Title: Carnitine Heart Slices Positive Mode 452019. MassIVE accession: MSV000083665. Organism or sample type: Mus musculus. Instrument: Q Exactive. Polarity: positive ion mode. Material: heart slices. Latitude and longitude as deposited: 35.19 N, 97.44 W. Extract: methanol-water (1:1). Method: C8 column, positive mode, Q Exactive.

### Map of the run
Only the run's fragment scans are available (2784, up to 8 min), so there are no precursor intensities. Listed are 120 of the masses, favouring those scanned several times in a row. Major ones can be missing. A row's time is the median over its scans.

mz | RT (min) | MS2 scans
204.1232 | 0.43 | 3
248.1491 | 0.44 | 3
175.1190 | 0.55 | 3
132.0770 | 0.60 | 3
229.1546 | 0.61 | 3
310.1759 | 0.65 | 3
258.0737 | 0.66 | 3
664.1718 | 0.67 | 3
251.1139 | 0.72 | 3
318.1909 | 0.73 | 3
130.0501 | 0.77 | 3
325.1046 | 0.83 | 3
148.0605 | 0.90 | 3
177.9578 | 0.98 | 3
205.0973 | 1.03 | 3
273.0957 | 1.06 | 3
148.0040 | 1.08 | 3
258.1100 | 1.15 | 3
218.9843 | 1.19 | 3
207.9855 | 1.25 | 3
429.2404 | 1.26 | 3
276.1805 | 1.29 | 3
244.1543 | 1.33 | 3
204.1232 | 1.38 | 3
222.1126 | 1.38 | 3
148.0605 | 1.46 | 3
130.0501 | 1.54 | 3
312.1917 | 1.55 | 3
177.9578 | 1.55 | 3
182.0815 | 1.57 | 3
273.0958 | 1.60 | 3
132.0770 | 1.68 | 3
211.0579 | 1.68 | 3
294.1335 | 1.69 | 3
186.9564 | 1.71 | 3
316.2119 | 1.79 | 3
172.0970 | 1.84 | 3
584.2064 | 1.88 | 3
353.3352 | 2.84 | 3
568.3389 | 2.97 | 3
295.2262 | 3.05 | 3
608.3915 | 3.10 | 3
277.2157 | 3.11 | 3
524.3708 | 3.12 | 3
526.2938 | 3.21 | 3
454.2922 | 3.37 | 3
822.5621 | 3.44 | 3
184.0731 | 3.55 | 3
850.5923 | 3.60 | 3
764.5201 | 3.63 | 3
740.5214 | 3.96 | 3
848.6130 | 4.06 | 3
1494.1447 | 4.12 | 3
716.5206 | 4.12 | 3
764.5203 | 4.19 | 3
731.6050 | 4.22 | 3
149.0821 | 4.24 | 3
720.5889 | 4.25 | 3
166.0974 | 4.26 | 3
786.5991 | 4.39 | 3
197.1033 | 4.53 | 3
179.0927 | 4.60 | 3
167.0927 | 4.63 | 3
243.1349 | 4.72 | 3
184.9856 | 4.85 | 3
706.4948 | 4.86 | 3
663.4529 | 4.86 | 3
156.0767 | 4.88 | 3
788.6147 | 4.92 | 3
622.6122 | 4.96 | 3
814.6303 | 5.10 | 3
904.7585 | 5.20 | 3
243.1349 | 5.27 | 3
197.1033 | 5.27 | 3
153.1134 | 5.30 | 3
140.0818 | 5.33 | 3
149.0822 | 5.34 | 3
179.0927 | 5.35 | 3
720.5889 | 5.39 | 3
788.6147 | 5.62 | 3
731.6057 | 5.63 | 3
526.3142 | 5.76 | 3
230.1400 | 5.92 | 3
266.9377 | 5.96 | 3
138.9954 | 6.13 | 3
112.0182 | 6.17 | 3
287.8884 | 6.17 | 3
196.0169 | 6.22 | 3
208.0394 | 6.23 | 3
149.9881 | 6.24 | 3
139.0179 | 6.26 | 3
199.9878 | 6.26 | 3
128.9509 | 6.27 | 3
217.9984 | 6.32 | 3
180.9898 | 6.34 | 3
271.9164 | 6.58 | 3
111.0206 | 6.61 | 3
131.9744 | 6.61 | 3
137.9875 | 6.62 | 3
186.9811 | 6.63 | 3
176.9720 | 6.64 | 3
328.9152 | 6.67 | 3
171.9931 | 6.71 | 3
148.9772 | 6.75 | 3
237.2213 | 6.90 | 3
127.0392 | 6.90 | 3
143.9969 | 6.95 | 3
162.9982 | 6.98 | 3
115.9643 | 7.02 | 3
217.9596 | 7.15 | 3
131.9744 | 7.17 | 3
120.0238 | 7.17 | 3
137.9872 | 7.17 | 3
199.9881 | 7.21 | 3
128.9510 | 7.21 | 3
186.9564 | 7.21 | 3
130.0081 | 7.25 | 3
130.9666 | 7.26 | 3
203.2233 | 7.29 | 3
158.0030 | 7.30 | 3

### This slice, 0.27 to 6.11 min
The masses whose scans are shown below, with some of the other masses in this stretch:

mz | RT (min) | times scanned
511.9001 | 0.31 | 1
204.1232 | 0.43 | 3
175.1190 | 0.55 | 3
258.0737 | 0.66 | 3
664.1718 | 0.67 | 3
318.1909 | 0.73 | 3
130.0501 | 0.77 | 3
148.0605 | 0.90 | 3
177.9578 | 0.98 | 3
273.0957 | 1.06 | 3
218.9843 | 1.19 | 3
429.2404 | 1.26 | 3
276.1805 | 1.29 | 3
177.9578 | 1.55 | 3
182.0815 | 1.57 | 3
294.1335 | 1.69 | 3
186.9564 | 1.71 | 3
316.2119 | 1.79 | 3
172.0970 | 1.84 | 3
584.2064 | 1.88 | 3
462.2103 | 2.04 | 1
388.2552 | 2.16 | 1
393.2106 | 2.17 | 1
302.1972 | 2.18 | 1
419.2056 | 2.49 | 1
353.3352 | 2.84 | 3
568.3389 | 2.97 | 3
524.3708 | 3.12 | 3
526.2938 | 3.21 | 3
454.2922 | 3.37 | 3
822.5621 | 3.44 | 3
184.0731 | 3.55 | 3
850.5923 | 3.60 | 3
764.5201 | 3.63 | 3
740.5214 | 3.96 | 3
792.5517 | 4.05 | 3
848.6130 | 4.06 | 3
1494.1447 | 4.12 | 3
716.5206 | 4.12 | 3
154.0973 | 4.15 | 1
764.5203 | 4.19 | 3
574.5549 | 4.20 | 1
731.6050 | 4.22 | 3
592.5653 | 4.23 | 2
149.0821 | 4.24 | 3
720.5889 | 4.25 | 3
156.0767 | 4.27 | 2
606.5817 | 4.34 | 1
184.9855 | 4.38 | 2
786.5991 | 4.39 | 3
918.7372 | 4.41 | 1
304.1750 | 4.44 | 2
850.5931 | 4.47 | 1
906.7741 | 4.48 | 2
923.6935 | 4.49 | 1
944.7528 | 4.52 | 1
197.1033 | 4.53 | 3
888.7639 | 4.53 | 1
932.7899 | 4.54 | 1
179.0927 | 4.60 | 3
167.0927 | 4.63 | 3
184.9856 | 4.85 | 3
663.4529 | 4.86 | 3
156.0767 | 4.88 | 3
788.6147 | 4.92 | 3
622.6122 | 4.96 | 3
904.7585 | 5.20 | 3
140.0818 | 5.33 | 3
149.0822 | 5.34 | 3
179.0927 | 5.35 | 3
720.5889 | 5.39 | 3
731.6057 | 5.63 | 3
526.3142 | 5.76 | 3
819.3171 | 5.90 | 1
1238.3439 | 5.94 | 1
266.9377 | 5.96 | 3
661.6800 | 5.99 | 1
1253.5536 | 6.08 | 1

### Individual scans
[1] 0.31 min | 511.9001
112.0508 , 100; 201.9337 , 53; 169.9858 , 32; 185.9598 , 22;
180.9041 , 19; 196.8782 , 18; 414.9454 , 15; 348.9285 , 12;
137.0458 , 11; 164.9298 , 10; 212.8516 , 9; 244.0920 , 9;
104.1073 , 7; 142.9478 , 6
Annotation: Likely inorganic or metal-containing ion. (p = 0.65)

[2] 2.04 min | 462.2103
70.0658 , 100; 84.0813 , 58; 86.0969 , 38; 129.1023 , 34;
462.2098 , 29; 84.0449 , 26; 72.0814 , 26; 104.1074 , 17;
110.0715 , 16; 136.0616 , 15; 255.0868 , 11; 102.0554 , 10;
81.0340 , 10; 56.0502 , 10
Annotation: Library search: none. Formula: undetermined. Low-mass fragments fit 110.0715 C5H8N3+, 104.1074 C5H14NO+, 102.0554 C4H8NO2+, 86.0969 C5H12N+, 84.0813 C5H10N+, 84.0449 C4H6NO+, 81.0340 C5H5O+, 72.0814 C4H10N+, 70.0658 C4H8N+, 56.0502 C3H6N+.

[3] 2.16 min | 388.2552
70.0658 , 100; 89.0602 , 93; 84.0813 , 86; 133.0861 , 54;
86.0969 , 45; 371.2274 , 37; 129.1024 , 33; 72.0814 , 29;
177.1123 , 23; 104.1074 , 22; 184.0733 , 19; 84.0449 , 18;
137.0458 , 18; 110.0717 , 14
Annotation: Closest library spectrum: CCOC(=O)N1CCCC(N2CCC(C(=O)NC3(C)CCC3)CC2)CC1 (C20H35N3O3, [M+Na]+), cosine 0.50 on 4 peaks; too weak to name it. Formula candidates: C17H34N5O5+, score 0.85. The first would be C17H33N5O5 as [M+H]+. Assuming C17H34N5O5+: fragment formulas: 129.1024 C6H13N2O+, 110.0717 C5H8N3+, 104.1074 C5H14NO+, 86.0969 C5H12N+, 84.0813 C5H10N+, 84.0449 C4H6NO+, 72.0814 C4H10N+, 70.0658 C4H8N+.

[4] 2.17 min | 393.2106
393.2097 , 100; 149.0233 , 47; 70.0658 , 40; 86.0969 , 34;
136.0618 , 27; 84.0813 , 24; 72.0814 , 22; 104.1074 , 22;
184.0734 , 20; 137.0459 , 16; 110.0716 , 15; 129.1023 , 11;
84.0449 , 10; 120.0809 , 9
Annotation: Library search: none. Formula: undetermined. Low-mass fragments fit 120.0809 C8H10N+, 110.0716 C5H8N3+, 104.1074 C5H14NO+, 86.0969 C5H12N+, 84.0813 C5H10N+, 84.0449 C4H6NO+, 72.0814 C4H10N+, 70.0658 C4H8N+.

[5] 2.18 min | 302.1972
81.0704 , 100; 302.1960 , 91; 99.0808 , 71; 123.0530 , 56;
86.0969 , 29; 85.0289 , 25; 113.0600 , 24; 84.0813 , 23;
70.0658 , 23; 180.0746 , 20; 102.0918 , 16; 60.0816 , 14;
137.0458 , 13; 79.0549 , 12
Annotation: Tentative composition C15H28NO5+. This scan alone may not settle the call. (p = 0.82).
Annotated peaks: 60.0816 C3H10N+; 70.0658 C4H8N+; 79.0549 C6H7+; 81.0704 C6H9+; 84.0813 C5H10N+; 85.0289 C4H5O2+; 86.0969 C5H12N+; 99.0808 C6H11O+; 102.0918 C5H12NO+; 113.0600 C6H9O2+; 137.0458 C4H9O5+; 302.1960 C15H28NO5+ (precursor)
Candidates for C15H27NO5 [M+H]+, with the chance of each: CC1CCCC(CC(=O)OC(CC(=O)[O-])C[N+](C)(C)C)O1 (in silico), p=0.09; something else, p=0.91

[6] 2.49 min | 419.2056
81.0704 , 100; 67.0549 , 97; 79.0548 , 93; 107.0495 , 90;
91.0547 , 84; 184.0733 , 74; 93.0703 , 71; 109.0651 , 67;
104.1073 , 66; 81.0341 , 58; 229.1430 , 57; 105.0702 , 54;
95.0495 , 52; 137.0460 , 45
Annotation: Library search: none. Formula: undetermined. Low-mass fragments fit 137.0460 C5H5N4O+, 109.0651 C7H9O+, 107.0495 C7H7O+, 105.0702 C8H9+, 104.1073 C5H14NO+, 95.0495 C6H7O+, 93.0703 C7H9+, 91.0547 C7H7+, 81.0704 C6H9+, 81.0341 C5H5O+, 79.0548 C6H7+, 67.0549 C5H7+.

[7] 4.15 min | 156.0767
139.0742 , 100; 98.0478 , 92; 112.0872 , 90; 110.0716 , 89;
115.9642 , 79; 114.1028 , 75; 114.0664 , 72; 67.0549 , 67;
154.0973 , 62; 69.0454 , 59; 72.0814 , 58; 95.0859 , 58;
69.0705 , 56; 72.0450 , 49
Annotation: C6H10N3O2+; most likely C6H9N3O2 as [M+H]+. No structure assigned. (p = 0.71).
Annotated peaks: 67.0549 C5H7+; 69.0454 C3H5N2+; 69.0705 C5H9+; 72.0450 C3H6NO+; 72.0814 C4H10N+; 110.0716 C5H8N3+; 112.0872 C5H10N3+; 114.0664 C4H8N3O+; 139.0742 C6H9N3O+•
Candidates for C6H9N3O2 [M+H]+, with the chance of each: histidine, NC(Cc1c[nH]cn1)C(=O)O, p=0.11; something else, p=0.89

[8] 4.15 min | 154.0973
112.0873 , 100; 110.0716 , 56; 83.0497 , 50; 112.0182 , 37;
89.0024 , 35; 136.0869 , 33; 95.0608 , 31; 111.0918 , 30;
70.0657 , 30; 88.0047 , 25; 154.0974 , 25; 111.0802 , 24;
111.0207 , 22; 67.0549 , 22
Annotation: [M+H]+ of C7H11N3O; a weak lead is N-Acetylhistamine, CC(=O)NCCc1c[nH]cn1 or something close to it. (p = 0.65).
Annotated peaks: 67.0549 C5H7+; 70.0657 C4H8N+; 83.0497 C5H7O+; 95.0608 C5H7N2+; 110.0716 C5H8N3+; 111.0918 C6H11N2+; 112.0873 C5H10N3+; 136.0869 C7H10N3+; 154.0974 C7H12N3O+ (precursor)
Candidates for C7H11N3O [M+H]+, with the chance of each: N-Acetylhistamine, CC(=O)NCCc1c[nH]cn1, p=0.43; something else, p=0.57

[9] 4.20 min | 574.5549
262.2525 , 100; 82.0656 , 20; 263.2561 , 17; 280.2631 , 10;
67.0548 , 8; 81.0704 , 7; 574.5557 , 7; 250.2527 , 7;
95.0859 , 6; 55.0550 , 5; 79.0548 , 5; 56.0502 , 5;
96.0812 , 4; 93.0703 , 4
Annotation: Probably Cer 38:2;O2, C38H73NO3, as [M+H-H2O]+. (p = 0.73).
Annotated peaks: 55.0550 C4H7+; 56.0502 C3H6N+; 67.0548 C5H7+; 79.0548 C6H7+; 81.0704 C6H9+; 82.0656 C5H8N+; 93.0703 C7H9+; 95.0859 C7H11+; 96.0812 C6H10N+; 250.2527 C17H32N+; 262.2525 C18H32N+; 280.2631 C18H34NO+; 574.5557 C38H72NO2+ (precursor)

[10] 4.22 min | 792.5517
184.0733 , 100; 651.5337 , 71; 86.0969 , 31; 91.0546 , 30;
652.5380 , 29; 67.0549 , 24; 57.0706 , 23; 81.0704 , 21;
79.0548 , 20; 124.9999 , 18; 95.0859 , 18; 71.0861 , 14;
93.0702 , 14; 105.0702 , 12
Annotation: Tentative composition C45H79NO8P+. (p = 0.85). Class: Glycerophospholipids.
Annotated peaks: 57.0706 C4H9+; 67.0549 C5H7+; 71.0861 C5H11+; 79.0548 C6H7+; 81.0704 C6H9+; 86.0969 C5H12N+; 91.0546 C7H7+; 93.0702 C7H9+; 95.0859 C7H11+; 105.0702 C8H9+; 124.9999 C2H6O4P+

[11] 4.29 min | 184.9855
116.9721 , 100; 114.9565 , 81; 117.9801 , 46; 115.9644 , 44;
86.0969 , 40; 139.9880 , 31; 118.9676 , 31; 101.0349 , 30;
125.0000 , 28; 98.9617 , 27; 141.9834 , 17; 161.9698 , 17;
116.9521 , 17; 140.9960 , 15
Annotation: Likely inorganic or metal-containing ion. (p = 0.80)

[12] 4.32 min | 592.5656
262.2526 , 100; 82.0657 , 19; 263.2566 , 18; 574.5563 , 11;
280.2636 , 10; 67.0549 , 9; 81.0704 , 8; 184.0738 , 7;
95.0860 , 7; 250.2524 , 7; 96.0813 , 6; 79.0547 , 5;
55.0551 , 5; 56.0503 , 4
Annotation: Elutes with scan 9, and the two masses fit one molecule, C38H73NO3, as [M+H-H2O]+ there and [M+H]+ here. A weak lead: Cer 38:2;O2, C38H73NO3, [M+H]+. (p = 0.61).
Annotated peaks: 55.0551 C4H7+; 56.0503 C3H6N+; 67.0549 C5H7+; 79.0547 C6H7+; 81.0704 C6H9+; 82.0657 C5H8N+; 95.0860 C7H11+; 96.0813 C6H10N+; 262.2526 C18H32N+; 280.2636 C18H34NO+; 574.5563 C38H72NO2+

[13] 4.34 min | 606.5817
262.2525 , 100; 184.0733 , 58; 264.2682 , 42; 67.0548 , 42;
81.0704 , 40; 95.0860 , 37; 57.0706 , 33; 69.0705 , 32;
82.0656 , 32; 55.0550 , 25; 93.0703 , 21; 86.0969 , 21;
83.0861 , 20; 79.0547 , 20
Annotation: [M+H]+ of Cer 39:2;O2, C39H75NO3 (rule-based lipid annotation).
Annotated peaks: 55.0550 C4H7+; 57.0706 C4H9+; 67.0548 C5H7+; 69.0705 C5H9+; 79.0547 C6H7+; 81.0704 C6H9+; 82.0656 C5H8N+; 83.0861 C6H11+; 93.0703 C7H9+; 95.0860 C7H11+; 262.2525 C18H32N+; 264.2682 C18H34N+

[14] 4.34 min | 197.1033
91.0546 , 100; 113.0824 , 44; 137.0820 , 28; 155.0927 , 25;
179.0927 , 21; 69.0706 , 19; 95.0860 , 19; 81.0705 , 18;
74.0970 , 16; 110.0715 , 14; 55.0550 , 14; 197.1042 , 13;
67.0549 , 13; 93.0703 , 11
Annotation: C8H13N4O2+; most likely C8H12N4O2 as [M+H]+. No structure assigned. This scan alone may not settle the call. (p = 0.83).
Annotated peaks: 55.0550 C4H7+; 67.0549 C5H7+; 69.0706 C5H9+; 81.0705 C6H9+; 110.0715 C5H8N3+; 113.0824 C4H9N4+; 137.0820 C6H9N4+; 155.0927 C6H11N4O+; 179.0927 C8H11N4O+; 197.1042 C8H13N4O2+ (precursor)

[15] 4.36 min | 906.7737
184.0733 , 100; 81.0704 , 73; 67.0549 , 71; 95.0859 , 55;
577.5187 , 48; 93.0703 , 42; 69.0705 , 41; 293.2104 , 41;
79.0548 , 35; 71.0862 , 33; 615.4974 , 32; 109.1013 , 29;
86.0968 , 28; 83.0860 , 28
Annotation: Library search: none. Formula: undetermined. Low-mass fragments fit 109.1013 C8H13+, 95.0859 C7H11+, 93.0703 C7H9+, 86.0968 C5H12N+, 83.0860 C6H11+, 81.0704 C6H9+, 79.0548 C6H7+, 71.0862 C5H11+, 69.0705 C5H9+, 67.0549 C5H7+.

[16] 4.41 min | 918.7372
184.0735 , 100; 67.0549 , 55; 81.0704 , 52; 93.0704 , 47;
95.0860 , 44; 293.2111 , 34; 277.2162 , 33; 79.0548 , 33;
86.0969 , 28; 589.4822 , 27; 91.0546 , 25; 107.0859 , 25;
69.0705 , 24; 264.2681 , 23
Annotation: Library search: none. Formula: undetermined. Low-mass fragments fit 107.0859 C8H11+, 95.0860 C7H11+, 93.0704 C7H9+, 91.0546 C7H7+, 86.0969 C5H12N+, 81.0704 C6H9+, 79.0548 C6H7+, 69.0705 C5H9+, 67.0549 C5H7+.

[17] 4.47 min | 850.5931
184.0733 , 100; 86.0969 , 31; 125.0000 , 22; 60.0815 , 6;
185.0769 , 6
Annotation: A weak lead: PC 40:6;O, C48H84NO9P, [M+H]+. (p = 0.68).
Annotated peaks: 60.0815 C3H10N+; 86.0969 C5H12N+; 125.0000 C2H6O4P+

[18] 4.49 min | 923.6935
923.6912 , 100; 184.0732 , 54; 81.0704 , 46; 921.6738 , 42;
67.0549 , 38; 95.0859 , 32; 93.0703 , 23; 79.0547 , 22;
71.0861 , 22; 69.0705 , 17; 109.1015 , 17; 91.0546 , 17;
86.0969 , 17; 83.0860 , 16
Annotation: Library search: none. Formula: undetermined. Low-mass fragments fit 109.1015 C8H13+, 95.0859 C7H11+, 93.0703 C7H9+, 91.0546 C7H7+, 86.0969 C5H12N+, 83.0860 C6H11+, 81.0704 C6H9+, 79.0547 C6H7+, 71.0861 C5H11+, 69.0705 C5H9+, 67.0549 C5H7+.

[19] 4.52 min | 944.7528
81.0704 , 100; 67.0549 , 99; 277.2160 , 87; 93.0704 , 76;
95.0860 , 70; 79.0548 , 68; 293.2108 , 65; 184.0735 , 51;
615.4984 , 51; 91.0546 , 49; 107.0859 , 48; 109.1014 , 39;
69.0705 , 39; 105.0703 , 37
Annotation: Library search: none. Formula: undetermined. Low-mass fragments fit 109.1014 C8H13+, 107.0859 C8H11+, 105.0703 C8H9+, 95.0860 C7H11+, 93.0704 C7H9+, 91.0546 C7H7+, 81.0704 C6H9+, 79.0548 C6H7+, 69.0705 C5H9+, 67.0549 C5H7+.

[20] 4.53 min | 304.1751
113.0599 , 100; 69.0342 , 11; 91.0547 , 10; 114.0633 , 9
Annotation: [M+NH4]+ of C14H22O6, probably C=C(C)C(=O)OCCOCCOCCOC(=O)C(=C)C. (p = 0.74). Class: Carboxylic acids and derivatives.
Annotated peaks: 69.0342 C4H5O+ (piece *C(=O)C(=C)C); 91.0547 C7H7+; 113.0599 C6H9O2+ (piece *CCOC(=O)C(=C)C)
Candidates for C14H22O6 [M+NH4]+, with the chance of each: C=C(C)C(=O)OCCOCCOCCOC(=O)C(=C)C, p=0.74; something else, p=0.26

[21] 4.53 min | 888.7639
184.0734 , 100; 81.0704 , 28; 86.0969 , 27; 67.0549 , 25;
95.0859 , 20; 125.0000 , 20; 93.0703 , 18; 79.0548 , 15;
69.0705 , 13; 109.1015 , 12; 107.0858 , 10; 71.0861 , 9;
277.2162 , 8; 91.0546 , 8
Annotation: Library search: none. Formula: undetermined. Low-mass fragments fit 109.1015 C8H13+, 107.0858 C8H11+, 95.0859 C7H11+, 93.0703 C7H9+, 91.0546 C7H7+, 86.0969 C5H12N+, 81.0704 C6H9+, 79.0548 C6H7+, 71.0861 C5H11+, 69.0705 C5H9+, 67.0549 C5H7+.

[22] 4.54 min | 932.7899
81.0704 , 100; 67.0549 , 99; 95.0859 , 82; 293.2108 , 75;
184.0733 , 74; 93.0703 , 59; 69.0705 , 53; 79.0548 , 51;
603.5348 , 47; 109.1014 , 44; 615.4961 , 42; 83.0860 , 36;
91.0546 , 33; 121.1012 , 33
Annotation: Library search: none. Formula: undetermined. Low-mass fragments fit 121.1012 C9H13+, 109.1014 C8H13+, 95.0859 C7H11+, 93.0703 C7H9+, 91.0546 C7H7+, 83.0860 C6H11+, 81.0704 C6H9+, 79.0548 C6H7+, 69.0705 C5H9+, 67.0549 C5H7+.

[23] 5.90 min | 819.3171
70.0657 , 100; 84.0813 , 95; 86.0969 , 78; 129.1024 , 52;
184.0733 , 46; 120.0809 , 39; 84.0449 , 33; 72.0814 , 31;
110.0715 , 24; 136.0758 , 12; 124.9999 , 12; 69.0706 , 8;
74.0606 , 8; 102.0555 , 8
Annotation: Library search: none. Formula: undetermined. Low-mass fragments fit 120.0809 C8H10N+, 110.0715 C5H8N3+, 102.0555 C4H8NO2+, 86.0969 C5H12N+, 84.0813 C5H10N+, 84.0449 C4H6NO+, 74.0606 C3H8NO+, 72.0814 C4H10N+, 70.0657 C4H8N+, 69.0706 C5H9+.

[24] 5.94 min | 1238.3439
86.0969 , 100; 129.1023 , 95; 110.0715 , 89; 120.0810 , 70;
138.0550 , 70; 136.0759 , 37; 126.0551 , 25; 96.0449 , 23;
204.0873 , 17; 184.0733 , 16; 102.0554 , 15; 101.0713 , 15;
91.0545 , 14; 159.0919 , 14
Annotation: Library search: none. Formula: undetermined. Low-mass fragments fit 159.0919 C10H11N2+, 136.0759 C8H10NO+, 120.0810 C8H10N+, 110.0715 C5H8N3+, 102.0554 C4H8NO2+, 101.0713 C4H9N2O+, 96.0449 C5H6NO+, 91.0545 C7H7+, 86.0969 C5H12N+.

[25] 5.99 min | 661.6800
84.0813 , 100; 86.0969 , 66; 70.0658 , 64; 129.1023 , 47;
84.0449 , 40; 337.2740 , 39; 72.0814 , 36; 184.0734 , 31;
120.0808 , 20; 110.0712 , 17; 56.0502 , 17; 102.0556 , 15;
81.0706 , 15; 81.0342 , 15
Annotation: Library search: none. Formula: undetermined. Low-mass fragments fit 120.0808 C8H10N+, 110.0712 C5H8N3+, 102.0556 C4H8NO2+, 86.0969 C5H12N+, 84.0813 C5H10N+, 84.0449 C4H6NO+, 81.0706 C6H9+, 81.0342 C5H5O+, 72.0814 C4H10N+, 70.0658 C4H8N+, 56.0502 C3H6N+.

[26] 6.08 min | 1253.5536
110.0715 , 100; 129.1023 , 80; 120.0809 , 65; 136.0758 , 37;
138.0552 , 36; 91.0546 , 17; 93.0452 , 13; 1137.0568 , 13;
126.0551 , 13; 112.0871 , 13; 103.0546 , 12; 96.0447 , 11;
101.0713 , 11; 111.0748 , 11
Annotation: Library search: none. Formula: undetermined. Low-mass fragments fit 138.0552 C7H8NO2+, 120.0809 C8H10N+, 112.0871 C5H10N3+, 110.0715 C5H8N3+, 103.0546 C8H7+, 101.0713 C4H9N2O+, 96.0447 C5H6NO+, 93.0452 C5H5N2+, 91.0546 C7H7+.

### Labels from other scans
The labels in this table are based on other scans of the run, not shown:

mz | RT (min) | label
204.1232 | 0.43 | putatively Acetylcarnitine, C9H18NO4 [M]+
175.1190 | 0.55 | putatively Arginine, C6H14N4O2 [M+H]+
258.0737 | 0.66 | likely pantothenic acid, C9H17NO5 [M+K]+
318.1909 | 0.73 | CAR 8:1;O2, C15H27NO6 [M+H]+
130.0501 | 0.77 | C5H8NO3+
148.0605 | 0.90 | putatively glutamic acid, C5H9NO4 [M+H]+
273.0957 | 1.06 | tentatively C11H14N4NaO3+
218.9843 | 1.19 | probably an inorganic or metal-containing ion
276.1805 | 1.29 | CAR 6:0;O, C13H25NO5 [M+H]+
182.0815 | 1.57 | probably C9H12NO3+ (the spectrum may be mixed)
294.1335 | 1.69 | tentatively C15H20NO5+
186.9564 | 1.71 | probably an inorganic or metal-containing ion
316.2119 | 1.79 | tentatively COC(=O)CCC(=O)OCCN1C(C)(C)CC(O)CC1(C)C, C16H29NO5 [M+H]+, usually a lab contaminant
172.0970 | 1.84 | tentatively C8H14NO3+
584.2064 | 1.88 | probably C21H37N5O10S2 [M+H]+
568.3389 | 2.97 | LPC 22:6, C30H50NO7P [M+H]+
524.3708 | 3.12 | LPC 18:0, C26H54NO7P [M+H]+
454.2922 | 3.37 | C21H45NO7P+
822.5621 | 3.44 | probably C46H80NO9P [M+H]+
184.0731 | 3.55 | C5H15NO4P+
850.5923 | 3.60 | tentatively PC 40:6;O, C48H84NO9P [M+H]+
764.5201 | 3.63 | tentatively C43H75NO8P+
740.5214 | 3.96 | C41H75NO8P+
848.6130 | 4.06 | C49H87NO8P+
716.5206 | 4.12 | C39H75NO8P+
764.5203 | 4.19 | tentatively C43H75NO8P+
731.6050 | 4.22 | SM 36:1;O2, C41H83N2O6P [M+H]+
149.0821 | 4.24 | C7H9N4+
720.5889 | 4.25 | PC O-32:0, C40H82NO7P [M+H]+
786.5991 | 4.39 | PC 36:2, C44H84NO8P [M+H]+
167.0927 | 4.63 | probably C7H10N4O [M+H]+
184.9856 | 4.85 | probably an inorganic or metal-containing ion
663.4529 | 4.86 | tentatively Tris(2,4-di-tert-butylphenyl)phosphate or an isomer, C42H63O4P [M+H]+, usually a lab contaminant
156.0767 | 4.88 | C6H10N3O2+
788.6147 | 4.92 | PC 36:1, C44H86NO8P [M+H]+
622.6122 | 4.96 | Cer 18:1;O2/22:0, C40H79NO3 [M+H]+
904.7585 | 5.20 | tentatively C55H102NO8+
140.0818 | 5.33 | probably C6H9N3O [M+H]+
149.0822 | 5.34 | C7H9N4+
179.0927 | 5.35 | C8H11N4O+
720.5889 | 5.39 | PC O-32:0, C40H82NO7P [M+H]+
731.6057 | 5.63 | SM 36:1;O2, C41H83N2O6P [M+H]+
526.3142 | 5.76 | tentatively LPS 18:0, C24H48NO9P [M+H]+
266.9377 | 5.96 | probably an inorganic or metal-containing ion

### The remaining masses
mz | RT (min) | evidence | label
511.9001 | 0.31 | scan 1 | probably an inorganic or metal-containing ion
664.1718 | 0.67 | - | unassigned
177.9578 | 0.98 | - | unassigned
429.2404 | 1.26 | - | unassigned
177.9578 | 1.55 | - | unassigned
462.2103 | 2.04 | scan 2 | unassigned
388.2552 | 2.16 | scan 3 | unassigned
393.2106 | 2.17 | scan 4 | unassigned
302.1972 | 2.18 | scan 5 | tentatively C15H28NO5+
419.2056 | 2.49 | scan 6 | unassigned
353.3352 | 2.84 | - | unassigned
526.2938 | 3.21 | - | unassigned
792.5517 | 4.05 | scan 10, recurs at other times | tentatively C45H79NO8P+ (perhaps background, or a peak's tail)
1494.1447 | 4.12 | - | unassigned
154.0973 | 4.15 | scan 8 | tentatively N-Acetylhistamine or an isomer, C7H11N3O [M+H]+
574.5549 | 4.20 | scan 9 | likely Cer 38:2;O2, C38H73NO3 [M+H-H2O]+
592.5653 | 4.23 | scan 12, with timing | probably [M+H]+ of the molecule that gives 574.5549 (likely Cer 38:2;O2)
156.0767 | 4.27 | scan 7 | probably C6H9N3O2 [M+H]+
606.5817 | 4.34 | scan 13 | Cer 39:2;O2, C39H75NO3 [M+H]+
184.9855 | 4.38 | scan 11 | probably an inorganic or metal-containing ion
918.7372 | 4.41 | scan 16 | unassigned
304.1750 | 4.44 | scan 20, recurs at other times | likely C=C(C)C(=O)OCCOCCOCCOC(=O)C(=C)C, C14H22O6 [M+NH4]+, usually a lab contaminant (perhaps background, or a peak's tail)
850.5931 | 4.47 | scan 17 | tentatively PC 40:6;O, C48H84NO9P [M+H]+
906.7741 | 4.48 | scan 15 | unassigned
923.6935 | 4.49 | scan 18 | unassigned
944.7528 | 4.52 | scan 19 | unassigned
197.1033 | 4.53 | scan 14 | probably C8H12N4O2 [M+H]+
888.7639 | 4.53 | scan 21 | unassigned
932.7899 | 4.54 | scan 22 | unassigned
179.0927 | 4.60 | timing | probably [M+H-H2O]+ of the molecule that gives 197.1033 (C8H12N4O2)
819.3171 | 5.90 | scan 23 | unassigned
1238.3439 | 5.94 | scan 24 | unassigned
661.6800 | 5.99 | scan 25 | unassigned
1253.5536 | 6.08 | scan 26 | unassigned

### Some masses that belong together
- At 4.20 min, 2 masses probably come from one molecule, likely Cer 38:2;O2 (C38H73NO3): 574.5549 [M+H-H2O]+ and 592.5653 [M+H]+.
- At 4.53 min, 2 masses probably come from one molecule, C8H12N4O2: 197.1033 [M+H]+ and 179.0927 [M+H-H2O]+.